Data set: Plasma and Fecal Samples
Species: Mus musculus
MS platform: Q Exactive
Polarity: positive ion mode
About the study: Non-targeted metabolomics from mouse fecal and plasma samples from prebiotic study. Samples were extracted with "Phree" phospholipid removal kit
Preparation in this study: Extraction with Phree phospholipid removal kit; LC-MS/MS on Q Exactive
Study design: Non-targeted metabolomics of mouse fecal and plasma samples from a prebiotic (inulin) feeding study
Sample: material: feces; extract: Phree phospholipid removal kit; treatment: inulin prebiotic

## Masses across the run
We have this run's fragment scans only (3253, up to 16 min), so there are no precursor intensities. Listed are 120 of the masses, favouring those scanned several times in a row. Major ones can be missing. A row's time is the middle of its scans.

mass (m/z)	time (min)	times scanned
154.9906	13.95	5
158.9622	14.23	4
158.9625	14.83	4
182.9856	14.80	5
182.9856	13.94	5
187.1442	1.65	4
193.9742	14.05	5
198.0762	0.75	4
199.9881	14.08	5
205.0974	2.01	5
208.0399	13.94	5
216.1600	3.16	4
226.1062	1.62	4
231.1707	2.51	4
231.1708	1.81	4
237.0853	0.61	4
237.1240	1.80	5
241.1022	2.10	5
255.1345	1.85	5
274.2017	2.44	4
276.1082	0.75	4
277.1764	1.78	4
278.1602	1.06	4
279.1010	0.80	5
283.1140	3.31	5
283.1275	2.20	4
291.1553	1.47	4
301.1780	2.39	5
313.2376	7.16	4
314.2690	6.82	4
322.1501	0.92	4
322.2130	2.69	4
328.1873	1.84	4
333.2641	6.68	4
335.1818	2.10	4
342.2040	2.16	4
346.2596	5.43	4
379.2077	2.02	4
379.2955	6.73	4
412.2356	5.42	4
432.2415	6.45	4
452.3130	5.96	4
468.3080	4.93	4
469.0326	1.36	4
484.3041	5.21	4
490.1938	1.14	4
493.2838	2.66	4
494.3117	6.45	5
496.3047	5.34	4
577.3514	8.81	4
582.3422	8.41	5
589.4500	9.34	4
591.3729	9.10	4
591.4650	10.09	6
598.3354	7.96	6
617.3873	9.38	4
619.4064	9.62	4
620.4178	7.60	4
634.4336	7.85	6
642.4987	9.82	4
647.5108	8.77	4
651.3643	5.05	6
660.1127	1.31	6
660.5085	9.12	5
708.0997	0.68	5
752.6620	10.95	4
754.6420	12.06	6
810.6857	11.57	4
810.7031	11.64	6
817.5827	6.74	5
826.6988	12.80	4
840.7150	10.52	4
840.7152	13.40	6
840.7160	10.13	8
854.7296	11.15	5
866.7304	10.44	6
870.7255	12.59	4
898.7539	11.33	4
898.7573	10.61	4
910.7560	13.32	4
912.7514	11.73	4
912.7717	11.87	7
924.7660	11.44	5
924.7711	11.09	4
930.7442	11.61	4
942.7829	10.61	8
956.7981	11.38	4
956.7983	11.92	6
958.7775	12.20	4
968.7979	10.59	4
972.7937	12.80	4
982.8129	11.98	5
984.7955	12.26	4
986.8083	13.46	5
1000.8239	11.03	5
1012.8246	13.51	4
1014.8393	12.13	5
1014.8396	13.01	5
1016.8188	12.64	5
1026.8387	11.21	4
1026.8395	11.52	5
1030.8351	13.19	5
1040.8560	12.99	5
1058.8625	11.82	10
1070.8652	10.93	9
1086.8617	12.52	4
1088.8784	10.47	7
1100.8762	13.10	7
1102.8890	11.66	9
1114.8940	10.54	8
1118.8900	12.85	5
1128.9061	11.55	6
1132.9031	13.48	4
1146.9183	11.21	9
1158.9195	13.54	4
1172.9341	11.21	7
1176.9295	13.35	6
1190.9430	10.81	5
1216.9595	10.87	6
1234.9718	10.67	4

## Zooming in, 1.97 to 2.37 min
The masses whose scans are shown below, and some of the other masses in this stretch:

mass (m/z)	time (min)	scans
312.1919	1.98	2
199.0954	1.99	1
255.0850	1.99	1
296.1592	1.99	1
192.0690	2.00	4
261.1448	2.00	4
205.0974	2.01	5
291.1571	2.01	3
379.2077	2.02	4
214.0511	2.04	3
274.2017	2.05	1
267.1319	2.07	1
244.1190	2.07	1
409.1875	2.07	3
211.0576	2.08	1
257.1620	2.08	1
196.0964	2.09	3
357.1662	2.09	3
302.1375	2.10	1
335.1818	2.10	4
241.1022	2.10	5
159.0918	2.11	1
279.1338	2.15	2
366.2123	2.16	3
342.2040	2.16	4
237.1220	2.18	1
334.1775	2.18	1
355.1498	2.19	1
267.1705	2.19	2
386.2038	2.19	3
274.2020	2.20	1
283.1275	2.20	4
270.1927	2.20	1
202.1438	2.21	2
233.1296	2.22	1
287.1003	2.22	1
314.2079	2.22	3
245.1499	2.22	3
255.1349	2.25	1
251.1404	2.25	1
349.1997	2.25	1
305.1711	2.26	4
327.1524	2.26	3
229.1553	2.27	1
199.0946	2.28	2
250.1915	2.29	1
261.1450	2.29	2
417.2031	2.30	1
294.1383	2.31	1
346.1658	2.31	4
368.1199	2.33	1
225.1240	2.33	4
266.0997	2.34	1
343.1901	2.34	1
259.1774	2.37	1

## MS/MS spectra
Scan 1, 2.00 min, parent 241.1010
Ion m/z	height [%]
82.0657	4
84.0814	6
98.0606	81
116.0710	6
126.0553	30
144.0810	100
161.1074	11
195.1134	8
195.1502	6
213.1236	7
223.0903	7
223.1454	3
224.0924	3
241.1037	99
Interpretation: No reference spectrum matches. Tentative formulas, best first: C11H17N2O2S+, score 0.86. The first would be C11H16N2O2S as [M+H]+. Assuming C11H17N2O2S+: fragment formulas: 223.0903 C11H15N2OS+, 195.1134 C10H15N2O2+, 161.1074 C10H13N2+, 144.0810 C10H10N+, 126.0553 C6H8NO2+, 116.0710 C5H10NO2+, 98.0606 C5H8NO+, 84.0814 C5H10N+.

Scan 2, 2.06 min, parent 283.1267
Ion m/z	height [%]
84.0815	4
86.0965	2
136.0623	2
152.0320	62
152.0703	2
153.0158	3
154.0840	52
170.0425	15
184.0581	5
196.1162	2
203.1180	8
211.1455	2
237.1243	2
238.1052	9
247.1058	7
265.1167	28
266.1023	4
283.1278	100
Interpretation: Ion formula probably C11H20N2NaO5+. A better scan would help confirm this. Confidence 0.77.
Assigned peaks:
  84.0815 = C5H10N+
  152.0320 = C5H7NNaO3+
  153.0158 = C5H6NaO4+
  154.0840 = C6H13NNaO2+
  170.0425 = C5H9NNaO4+
  184.0581 = C6H11NNaO4+
  238.1052 = C10H17NNaO4+
  265.1167 = C11H18N2NaO4+
  283.1278 = precursor

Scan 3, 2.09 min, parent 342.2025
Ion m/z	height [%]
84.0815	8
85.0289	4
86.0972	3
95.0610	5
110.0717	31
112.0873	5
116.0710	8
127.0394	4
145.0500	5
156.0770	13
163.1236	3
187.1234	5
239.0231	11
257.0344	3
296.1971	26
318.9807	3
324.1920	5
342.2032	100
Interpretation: Ion formula probably C16H28N3O5+. Confidence 0.80.
Assigned peaks:
  84.0815 = C5H10N+
  85.0289 = C4H5O2+
  86.0972 = C5H12N+
  95.0610 = C5H7N2+
  110.0717 = C5H8N3+
  112.0873 = C5H10N3+
  116.0710 = C5H10NO2+
  127.0394 = C6H7O3+
  145.0500 = C6H9O4+
  156.0770 = C6H10N3O2+
  163.1236 = C10H15N2+
  187.1234 = C12H15N2+
  296.1971 = C15H26N3O3+
  324.1920 = C16H26N3O4+
  342.2032 = precursor

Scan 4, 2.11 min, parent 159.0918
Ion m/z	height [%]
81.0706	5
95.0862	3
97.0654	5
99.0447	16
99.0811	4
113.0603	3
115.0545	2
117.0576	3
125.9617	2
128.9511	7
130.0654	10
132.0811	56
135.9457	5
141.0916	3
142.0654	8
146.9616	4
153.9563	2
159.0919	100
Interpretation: Ion formula C10H11N2+; adduct and structure open. Confidence 1.00.
Assigned peaks:
  81.0706 = C6H9+
  115.0545 = C9H7+
  130.0654 = C9H8N+
  132.0811 = C9H10N+
  142.0654 = C10H8N+
  159.0919 = precursor

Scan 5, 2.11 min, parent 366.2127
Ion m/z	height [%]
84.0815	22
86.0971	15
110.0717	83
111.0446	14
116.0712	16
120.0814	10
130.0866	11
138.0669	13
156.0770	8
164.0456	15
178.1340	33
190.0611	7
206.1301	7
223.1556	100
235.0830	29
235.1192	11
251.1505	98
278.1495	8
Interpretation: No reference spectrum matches. No formula scored well. Low-mass fragments fit 156.0770 C6H10N3O2+, 130.0866 C6H12NO2+, 120.0814 C8H10N+, 116.0712 C5H10NO2+, 111.0446 C6H7O2+, 86.0971 C5H12N+, 84.0815 C5H10N+. Often a marker: 86.0971 (leucine or isoleucine immonium), 84.0815 (lysine or pipecolate immonium); isomers are possible.

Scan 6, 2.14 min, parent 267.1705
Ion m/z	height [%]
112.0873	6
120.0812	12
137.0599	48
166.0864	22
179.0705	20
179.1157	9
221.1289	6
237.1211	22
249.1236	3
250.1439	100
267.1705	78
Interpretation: Likely COc1cc(CCC(=O)NCCCCN)ccc1O (C14H22N2O3, [M+H]+). Confidence 0.71.
Assigned peaks:
  120.0812 = C8H10N+
  137.0599 = C8H9O2+
  166.0864 = C9H12NO2+
  179.0705 = C10H11O3+
  221.1289 = C12H17N2O2+
  250.1439 = C14H20NO3+
  267.1705 = precursor
Candidates for C14H22N2O3 [M+H]+, with the chance of each:
  COc1cc(CCC(=O)NCCCCN)ccc1O (71%)
  not listed (29%)

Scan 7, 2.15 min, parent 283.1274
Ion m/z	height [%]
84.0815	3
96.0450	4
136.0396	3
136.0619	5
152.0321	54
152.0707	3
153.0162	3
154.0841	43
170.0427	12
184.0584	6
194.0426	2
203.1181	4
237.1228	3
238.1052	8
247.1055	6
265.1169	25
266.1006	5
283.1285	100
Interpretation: Ion formula probably C11H20N2NaO5+. A better scan would help confirm this. Confidence 0.70.
Assigned peaks:
  84.0815 = C5H10N+
  96.0450 = C5H6NO+
  136.0396 = C7H6NO2+
  152.0321 = C5H7NNaO3+
  152.0707 = C8H10NO2+
  153.0162 = C5H6NaO4+
  154.0841 = C6H13NNaO2+
  170.0427 = C5H9NNaO4+
  184.0584 = C6H11NNaO4+
  194.0426 = C7H9NNaO4+
  238.1052 = C10H17NNaO4+
  265.1169 = C11H18N2NaO4+
  266.1006 = C11H17NNaO5+
  283.1285 = precursor
Candidates for C11H20N2O5 [M+Na]+, with the chance of each:
  gamma-Glutamylleucine, CC(C)CC(NC(=O)CCC(N)C(=O)O)C(=O)O (9%)
  gamma-Glu-Ile, CCC(C)C(NC(=O)CCC(N)C(=O)O)C(=O)O (3%)
  not listed (88%)

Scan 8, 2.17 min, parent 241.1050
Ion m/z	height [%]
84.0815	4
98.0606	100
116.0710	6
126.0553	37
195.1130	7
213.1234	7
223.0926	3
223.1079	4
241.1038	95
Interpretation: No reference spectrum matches. No formula scored well. Low-mass fragments fit 116.0710 C5H10NO2+, 98.0606 C5H8NO+.

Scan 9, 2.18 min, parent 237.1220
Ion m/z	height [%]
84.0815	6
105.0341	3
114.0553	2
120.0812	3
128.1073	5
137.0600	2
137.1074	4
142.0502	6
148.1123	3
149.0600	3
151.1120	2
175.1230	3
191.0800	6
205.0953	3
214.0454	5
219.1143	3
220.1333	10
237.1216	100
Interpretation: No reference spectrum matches. No formula scored well. Losses from the precursor: CH4O to 205.0953, C2H6O to 191.0800. Low-mass fragments fit 151.1120 C10H15O+, 148.1123 C10H14N+, 142.0502 C6H8NO3+, 137.1074 C8H13N2+, 128.1073 C7H14NO+, 120.0812 C8H10N+, 114.0553 C5H8NO2+, 84.0815 C5H10N+. Often a marker: 120.0812 (phenylalanine immonium), 84.0815 (lysine or pipecolate immonium); isomers are possible.

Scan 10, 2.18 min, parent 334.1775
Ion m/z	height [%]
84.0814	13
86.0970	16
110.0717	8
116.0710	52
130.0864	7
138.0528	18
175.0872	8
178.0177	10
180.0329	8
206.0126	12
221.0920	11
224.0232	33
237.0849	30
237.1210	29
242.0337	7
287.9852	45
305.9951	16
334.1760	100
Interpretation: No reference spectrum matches. No formula scored well. Low-mass fragments fit 130.0864 C6H12NO2+, 116.0710 C5H10NO2+, 86.0970 C5H12N+, 84.0814 C5H10N+. Often a marker: 86.0970 (leucine or isoleucine immonium), 84.0814 (lysine or pipecolate immonium); isomers are possible.

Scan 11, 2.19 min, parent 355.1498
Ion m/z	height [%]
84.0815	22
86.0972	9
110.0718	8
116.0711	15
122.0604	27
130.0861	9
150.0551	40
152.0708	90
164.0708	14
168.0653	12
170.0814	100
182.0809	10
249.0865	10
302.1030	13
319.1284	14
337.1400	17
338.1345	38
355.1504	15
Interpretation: Ion C16H23N2O7+, likely [M+H]+ of C16H22N2O7; structure open. Confidence 0.72.
Assigned peaks:
  84.0815 = C5H10N+
  86.0972 = C5H12N+
  116.0711 = C5H10NO2+
  122.0604 = C7H8NO+
  130.0861 = C6H12NO2+
  150.0551 = C8H8NO2+
  152.0708 = C8H10NO2+
  164.0708 = C9H10NO2+
  168.0653 = C8H10NO3+
  170.0814 = C8H12NO3+
  182.0809 = C9H12NO3+
  249.0865 = C12H13N2O4+
  302.1030 = C16H16NO5+
  319.1284 = C16H19N2O5+
  337.1400 = C16H21N2O6+
  355.1504 = precursor

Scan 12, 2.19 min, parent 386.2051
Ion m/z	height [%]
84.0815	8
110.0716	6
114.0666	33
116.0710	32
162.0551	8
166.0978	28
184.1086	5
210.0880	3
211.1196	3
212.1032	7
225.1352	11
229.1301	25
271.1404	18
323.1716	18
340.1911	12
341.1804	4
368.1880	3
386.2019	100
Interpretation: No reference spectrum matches. Tentative formulas, best first: C16H28N5O6+, score 0.15. Low-mass fragments fit 166.0978 C8H12N3O+, 116.0710 C5H10NO2+, 110.0716 C5H8N3+, 84.0815 C5H10N+. Often a marker: 110.0716 (histidine immonium), 84.0815 (lysine or pipecolate immonium); isomers are possible.

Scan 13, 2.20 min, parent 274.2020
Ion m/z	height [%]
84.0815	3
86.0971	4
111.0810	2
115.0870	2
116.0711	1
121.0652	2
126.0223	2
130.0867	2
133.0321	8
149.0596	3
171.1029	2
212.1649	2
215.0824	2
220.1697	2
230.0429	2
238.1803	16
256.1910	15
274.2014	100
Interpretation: Ion formula probably C14H28NO4+. Confidence 0.78.
Assigned peaks:
  84.0815 = C5H10N+
  86.0971 = C5H12N+
  111.0810 = C7H11O+
  116.0711 = C5H10NO2+
  121.0652 = C8H9O+
  130.0867 = C6H12NO2+
  149.0596 = C9H9O2+
  171.1029 = C9H15O3+
  212.1649 = C12H22NO2+
  220.1697 = C14H22NO+
  238.1803 = C14H24NO2+
  256.1910 = C14H26NO3+
  274.2014 = precursor

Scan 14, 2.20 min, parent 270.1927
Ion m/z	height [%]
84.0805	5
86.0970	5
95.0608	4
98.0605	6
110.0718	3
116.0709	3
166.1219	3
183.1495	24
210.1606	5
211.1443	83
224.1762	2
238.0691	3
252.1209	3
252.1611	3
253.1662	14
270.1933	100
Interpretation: Ion C12H24N5O2+, likely [M+H]+ of C12H23N5O2; structure open. Confidence 0.95. Likely class: Carboxylic acids and derivatives.
Assigned peaks:
  84.0805 = C5H10N+
  86.0970 = C5H12N+
  95.0608 = C5H7N2+
  98.0605 = C5H8NO+
  183.1495 = C10H19N2O+
  210.1606 = C11H20N3O+
  211.1443 = C11H19N2O2+
  253.1662 = C12H21N4O2+
  270.1933 = precursor
Candidates for C12H23N5O2 [M+H]+, with the chance of each:
  cyclo(L-Leu-Arg), CC(C)CC1NC(=O)C(CCCNC(=N)N)NC1=O (42%)
  CCC(C)C1NC(=O)C(CCCNC(=N)N)NC1=O (in silico) (8%)
  not listed (50%)

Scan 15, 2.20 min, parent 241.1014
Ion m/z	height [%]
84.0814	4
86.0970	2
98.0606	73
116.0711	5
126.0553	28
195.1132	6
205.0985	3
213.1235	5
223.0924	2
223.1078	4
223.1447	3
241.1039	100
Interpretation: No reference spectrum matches. Tentative formulas, best first: C11H17N2O2S+, score 0.55. The first would be C11H16N2O2S as [M+H]+. Assuming C11H17N2O2S+: assigned product ions: 205.0985 C11H13N2O2+, 195.1132 C10H15N2O2+, 126.0553 C6H8NO2+, 116.0711 C5H10NO2+, 98.0606 C5H8NO+, 84.0814 C5H10N+.

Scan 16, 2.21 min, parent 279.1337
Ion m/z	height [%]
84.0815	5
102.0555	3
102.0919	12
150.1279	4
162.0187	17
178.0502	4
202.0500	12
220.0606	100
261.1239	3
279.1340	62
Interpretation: Ion formula probably C14H19N2O4+. Confidence 0.76.
Assigned peaks:
  84.0815 = C5H10N+
  102.0919 = C5H12NO+
  150.1279 = C10H16N+
  202.0500 = C11H8NO3+
  220.0606 = C11H10NO4+
  279.1340 = precursor
Candidates for C14H19N2O4 [M]+, with the chance of each:
  C[N+](C)(C)CC(O)CC(=O)Oc1ccccc1N=C=O (in silico) (6%)
  C[N+](C)(C)CC(O)CC(=O)Oc1cccc(N=C=O)c1 (in silico) (4%)
  not listed (90%)

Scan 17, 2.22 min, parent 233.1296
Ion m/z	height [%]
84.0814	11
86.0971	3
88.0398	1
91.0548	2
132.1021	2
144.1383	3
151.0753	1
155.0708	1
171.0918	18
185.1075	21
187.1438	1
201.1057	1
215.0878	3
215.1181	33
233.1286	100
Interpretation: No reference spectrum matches. Tentative formulas, best first: C13H17N2O2+, score 0.76. The first would be C13H16N2O2 as [M+H]+. Assuming C13H17N2O2+: assigned product ions: 215.1181 C13H15N2O+, 185.1075 C12H13N2+, 171.0918 C11H11N2+, 91.0548 C7H7+, 86.0971 C5H12N+, 84.0814 C5H10N+.

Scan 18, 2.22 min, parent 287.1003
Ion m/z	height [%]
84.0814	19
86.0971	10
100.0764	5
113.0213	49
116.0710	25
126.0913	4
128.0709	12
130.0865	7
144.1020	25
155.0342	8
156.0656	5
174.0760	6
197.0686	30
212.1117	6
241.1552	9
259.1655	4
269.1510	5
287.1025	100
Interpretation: Ion formula probably C13H16N2NaO4+. Confidence 0.76.
Assigned peaks:
  84.0814 = C5H10N+
  86.0971 = C5H12N+
  100.0764 = C5H10NO+
  113.0213 = C3H6NaO3+
  116.0710 = C5H10NO2+
  126.0913 = C7H12NO+
  128.0709 = C6H10NO2+
  130.0865 = C6H12NO2+
  144.1020 = C7H14NO2+
  155.0342 = C7H7O4+
  156.0656 = C7H10NO3+
  174.0760 = C7H12NO4+
  197.0686 = C10H10N2NaO+
  287.1025 = precursor

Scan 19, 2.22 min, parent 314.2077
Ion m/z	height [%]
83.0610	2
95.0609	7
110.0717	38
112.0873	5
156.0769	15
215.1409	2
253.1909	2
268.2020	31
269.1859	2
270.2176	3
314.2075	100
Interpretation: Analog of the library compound (CCCCCCCC(C)NC(Cc1cnc[nH]1)C(=O)O); mass difference +31.9898, +O2. Formula C15H27N3O4, [M+H]+. Reads as two more oxygens.
Assigned peaks:
  83.0610 = C4H7N2+
  95.0609 = C5H7N2+
  110.0717 = C5H8N3+
  112.0873 = C5H10N3+
  156.0769 = C6H10N3O2+
  268.2020 = C14H26N3O2+
  270.2176 = C14H28N3O2+
  314.2075 = precursor

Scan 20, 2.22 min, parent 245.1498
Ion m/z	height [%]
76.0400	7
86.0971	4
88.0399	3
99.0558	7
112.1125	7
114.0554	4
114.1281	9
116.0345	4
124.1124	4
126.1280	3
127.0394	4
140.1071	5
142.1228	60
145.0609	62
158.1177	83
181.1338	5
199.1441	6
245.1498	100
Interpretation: Ion C11H21N2O4+, likely [M+H]+ of C11H20N2O4; structure open. Confidence 0.88.
Assigned peaks:
  76.0400 = C2H6NO2+
  86.0971 = C5H12N+
  99.0558 = C4H7N2O+
  112.1125 = C7H14N+
  114.0554 = C5H8NO2+
  114.1281 = C7H16N+
  116.0345 = C4H6NO3+
  124.1124 = C8H14N+
  127.0394 = C6H7O3+
  140.1071 = C8H14NO+
  142.1228 = C8H16NO+
  145.0609 = C5H9N2O3+
  158.1177 = C8H16NO2+
  181.1338 = C10H17N2O+
  199.1441 = C10H19N2O2+
  245.1498 = precursor

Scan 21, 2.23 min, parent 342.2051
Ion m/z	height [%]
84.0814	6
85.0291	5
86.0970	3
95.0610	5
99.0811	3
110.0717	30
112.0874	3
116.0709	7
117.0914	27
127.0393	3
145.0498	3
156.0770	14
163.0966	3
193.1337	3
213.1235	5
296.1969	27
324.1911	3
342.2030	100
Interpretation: Ion formula probably C16H28N3O5+. Confidence 0.80.
Assigned peaks:
  84.0814 = C5H10N+
  85.0291 = C4H5O2+
  86.0970 = C5H12N+
  95.0610 = C5H7N2+
  99.0811 = C6H11O+
  110.0717 = C5H8N3+
  112.0874 = C5H10N3+
  116.0709 = C5H10NO2+
  117.0914 = C6H13O2+
  127.0393 = C6H7O3+
  145.0498 = C6H9O4+
  156.0770 = C6H10N3O2+
  163.0966 = C7H15O4+
  193.1337 = C11H17N2O+
  213.1235 = C10H17N2O3+
  296.1969 = C15H26N3O3+
  324.1911 = C16H26N3O4+
  342.2030 = precursor

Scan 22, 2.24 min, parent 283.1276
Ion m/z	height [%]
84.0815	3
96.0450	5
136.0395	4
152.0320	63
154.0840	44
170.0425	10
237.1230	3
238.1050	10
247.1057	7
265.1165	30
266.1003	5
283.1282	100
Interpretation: Tentatively gamma-Glutamylleucine, CC(C)CC(NC(=O)CCC(N)C(=O)O)C(=O)O or a related isomer (C11H20N2O5, [M+Na]+). Confidence 0.53.
Assigned peaks:
  84.0815 = C5H10N+
  96.0450 = C5H6NO+
  136.0395 = C7H6NO2+
  152.0320 = C5H7NNaO3+
  154.0840 = C6H13NNaO2+
  170.0425 = C5H9NNaO4+
  238.1050 = C10H17NNaO4+
  265.1165 = C11H18N2NaO4+
  266.1003 = C11H17NNaO5+
  283.1282 = precursor
Candidates for C11H20N2O5 [M+Na]+, with the chance of each:
  gamma-Glutamylleucine, CC(C)CC(NC(=O)CCC(N)C(=O)O)C(=O)O (14%)
  gamma-Glu-Ile, CCC(C)C(NC(=O)CCC(N)C(=O)O)C(=O)O (5%)
  not listed (81%)

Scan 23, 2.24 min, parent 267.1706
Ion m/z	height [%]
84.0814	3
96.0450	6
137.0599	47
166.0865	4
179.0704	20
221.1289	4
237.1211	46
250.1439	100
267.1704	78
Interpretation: Likely COc1cc(CCC(=O)NCCCCN)ccc1O (C14H22N2O3, [M+H]+). Confidence 0.70.
Assigned peaks:
  96.0450 = C5H6NO+
  137.0599 = C8H9O2+
  179.0704 = C10H11O3+
  221.1289 = C12H17N2O2+
  250.1439 = C14H20NO3+
  267.1704 = precursor
Candidates for C14H22N2O3 [M+H]+, with the chance of each:
  COc1cc(CCC(=O)NCCCCN)ccc1O (70%)
  not listed (30%)

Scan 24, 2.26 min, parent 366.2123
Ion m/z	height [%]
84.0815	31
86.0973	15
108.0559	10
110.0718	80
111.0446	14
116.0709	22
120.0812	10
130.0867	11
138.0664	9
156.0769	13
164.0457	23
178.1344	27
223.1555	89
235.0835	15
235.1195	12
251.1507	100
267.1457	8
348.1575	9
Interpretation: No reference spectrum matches. No formula scored well. Low-mass fragments fit 156.0769 C6H10N3O2+, 138.0664 C6H8N3O+, 130.0867 C6H12NO2+, 120.0812 C8H10N+, 116.0709 C5H10NO2+, 111.0446 C6H7O2+, 108.0559 C5H6N3+, 86.0973 C5H12N+, 84.0815 C5H10N+. Often a marker: 84.0815 (lysine or pipecolate immonium); isomers are possible.

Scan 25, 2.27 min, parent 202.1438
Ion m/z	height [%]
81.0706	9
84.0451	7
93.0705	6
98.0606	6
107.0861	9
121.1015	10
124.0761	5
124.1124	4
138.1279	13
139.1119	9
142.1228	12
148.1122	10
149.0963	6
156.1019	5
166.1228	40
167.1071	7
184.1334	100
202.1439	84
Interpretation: Ion C10H20NO3+, likely [M+H]+ of C10H19NO3; structure open. Confidence 0.79.
Assigned peaks:
  81.0706 = C6H9+
  84.0451 = C4H6NO+
  93.0705 = C7H9+
  98.0606 = C5H8NO+
  107.0861 = C8H11+
  124.0761 = C7H10NO+
  124.1124 = C8H14N+
  138.1279 = C9H16N+
  139.1119 = C9H15O+
  142.1228 = C8H16NO+
  148.1122 = C10H14N+
  149.0963 = C10H13O+
  156.1019 = C8H14NO2+
  166.1228 = C10H16NO+
  167.1071 = C10H15O2+
  184.1334 = C10H18NO2+
  202.1439 = precursor
Candidates for C10H19NO3 [M+H]+, with the chance of each:
  10-amino-9-oxodecanoic acid, NCC(=O)CCCCCCCC(=O)O (10%)
  not listed (90%)

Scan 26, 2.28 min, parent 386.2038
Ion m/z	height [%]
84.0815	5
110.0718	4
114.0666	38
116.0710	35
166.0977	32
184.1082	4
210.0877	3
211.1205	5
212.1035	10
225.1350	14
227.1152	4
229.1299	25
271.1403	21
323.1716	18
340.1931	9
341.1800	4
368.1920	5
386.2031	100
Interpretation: Ion C16H28N5O6+, likely [M+H]+ of C16H27N5O6; structure open. Confidence 0.84. Likely class: Carboxylic acids and derivatives.
Assigned peaks:
  84.0815 = C5H10N+
  110.0718 = C5H8N3+
  114.0666 = C4H8N3O+
  116.0710 = C5H10NO2+
  166.0977 = C8H12N3O+
  184.1082 = C8H14N3O2+
  210.0877 = C9H12N3O3+
  212.1035 = C9H14N3O3+
  225.1350 = C10H17N4O2+
  227.1152 = C9H15N4O3+
  229.1299 = C9H17N4O3+
  271.1403 = C11H19N4O4+
  323.1716 = C15H23N4O4+
  368.1920 = C16H26N5O5+
  386.2031 = precursor

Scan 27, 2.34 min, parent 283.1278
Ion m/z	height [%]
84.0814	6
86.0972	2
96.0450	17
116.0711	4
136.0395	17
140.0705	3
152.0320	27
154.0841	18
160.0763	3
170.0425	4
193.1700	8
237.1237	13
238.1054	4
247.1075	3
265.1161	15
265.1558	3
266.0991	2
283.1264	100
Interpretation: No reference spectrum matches. No formula scored well. Losses from the precursor: CH2O2 to 237.1237. Low-mass fragments fit 116.0711 C5H10NO2+, 96.0450 C5H6NO+, 86.0972 C5H12N+, 84.0814 C5H10N+. Often a marker: 84.0814 (lysine or pipecolate immonium); isomers are possible.

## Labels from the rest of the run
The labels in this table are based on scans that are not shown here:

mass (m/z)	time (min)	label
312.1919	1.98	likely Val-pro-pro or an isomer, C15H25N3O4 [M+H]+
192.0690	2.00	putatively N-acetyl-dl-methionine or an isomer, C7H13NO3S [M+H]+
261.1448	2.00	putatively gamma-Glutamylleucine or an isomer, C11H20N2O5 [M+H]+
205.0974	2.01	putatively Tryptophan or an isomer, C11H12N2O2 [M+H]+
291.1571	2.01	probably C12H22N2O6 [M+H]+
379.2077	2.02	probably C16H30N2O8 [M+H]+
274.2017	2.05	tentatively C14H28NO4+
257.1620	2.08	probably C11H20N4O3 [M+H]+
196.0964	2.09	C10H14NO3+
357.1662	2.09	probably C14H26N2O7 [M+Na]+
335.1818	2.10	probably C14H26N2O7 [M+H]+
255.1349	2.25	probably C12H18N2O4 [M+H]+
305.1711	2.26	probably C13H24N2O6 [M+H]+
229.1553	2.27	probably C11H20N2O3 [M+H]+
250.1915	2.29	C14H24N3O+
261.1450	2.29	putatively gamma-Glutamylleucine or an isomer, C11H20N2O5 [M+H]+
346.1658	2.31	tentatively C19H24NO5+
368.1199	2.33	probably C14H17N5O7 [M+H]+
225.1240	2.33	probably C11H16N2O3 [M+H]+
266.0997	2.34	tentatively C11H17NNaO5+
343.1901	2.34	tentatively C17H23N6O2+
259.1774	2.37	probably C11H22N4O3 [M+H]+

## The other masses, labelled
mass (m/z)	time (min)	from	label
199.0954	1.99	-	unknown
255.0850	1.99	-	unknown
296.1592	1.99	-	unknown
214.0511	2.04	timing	probably [M+Na]+ of the molecule that gives 192.0690 (putatively N-acetyl-dl-methionine or an isomer)
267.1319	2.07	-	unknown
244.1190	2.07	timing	probably [M+H-NH3]+ of the molecule that gives 261.1448 (putatively gamma-Glutamylleucine or an isomer)
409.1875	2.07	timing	probably [2M+H]+ of the molecule that gives 205.0974 (putatively Tryptophan or an isomer)
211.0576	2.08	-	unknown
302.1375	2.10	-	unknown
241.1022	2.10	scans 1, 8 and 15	unknown
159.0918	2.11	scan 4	C10H11N2+
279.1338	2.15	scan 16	tentatively C14H19N2O4+
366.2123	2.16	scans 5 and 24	unknown
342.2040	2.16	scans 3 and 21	tentatively C16H28N3O5+
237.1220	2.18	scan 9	unknown
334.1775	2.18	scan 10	unknown
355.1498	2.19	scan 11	probably C16H22N2O7 [M+H]+
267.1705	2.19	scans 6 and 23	likely COc1cc(CCC(=O)NCCCCN)ccc1O, C14H22N2O3 [M+H]+
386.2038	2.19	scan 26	probably C16H27N5O6 [M+H]+
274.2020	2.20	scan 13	tentatively C14H28NO4+
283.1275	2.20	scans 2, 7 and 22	tentatively gamma-Glutamylleucine or an isomer, C11H20N2O5 [M+Na]+
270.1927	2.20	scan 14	probably C12H23N5O2 [M+H]+
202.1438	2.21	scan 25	probably C10H19NO3 [M+H]+
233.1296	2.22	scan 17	unknown
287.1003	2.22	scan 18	tentatively C13H16N2NaO4+
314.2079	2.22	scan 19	probably C15H27N3O4 [M+H]+
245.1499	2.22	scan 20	probably C11H20N2O4 [M+H]+
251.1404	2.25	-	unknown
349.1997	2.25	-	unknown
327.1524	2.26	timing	probably [M+Na]+ of the molecule that gives 305.1711 (C13H24N2O6)
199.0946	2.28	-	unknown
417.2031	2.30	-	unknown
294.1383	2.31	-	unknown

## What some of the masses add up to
- At 2.00 min, 2 masses probably come from one molecule, putatively N-acetyl-dl-methionine or an isomer (C7H13NO3S): 192.0690 [M+H]+ and 214.0511 [M+Na]+.
- At 2.00 min, 2 masses probably come from one molecule, putatively gamma-Glutamylleucine or an isomer (C11H20N2O5): 261.1448 [M+H]+ and 244.1190 [M+H-NH3]+.
- At 2.01 min, 2 masses probably come from one molecule, putatively Tryptophan or an isomer (C11H12N2O2): 205.0974 [M+H]+ and 409.1875 [2M+H]+.
- At 2.26 min, 2 masses probably come from one molecule, C13H24N2O6: 305.1711 [M+H]+ and 327.1524 [M+Na]+.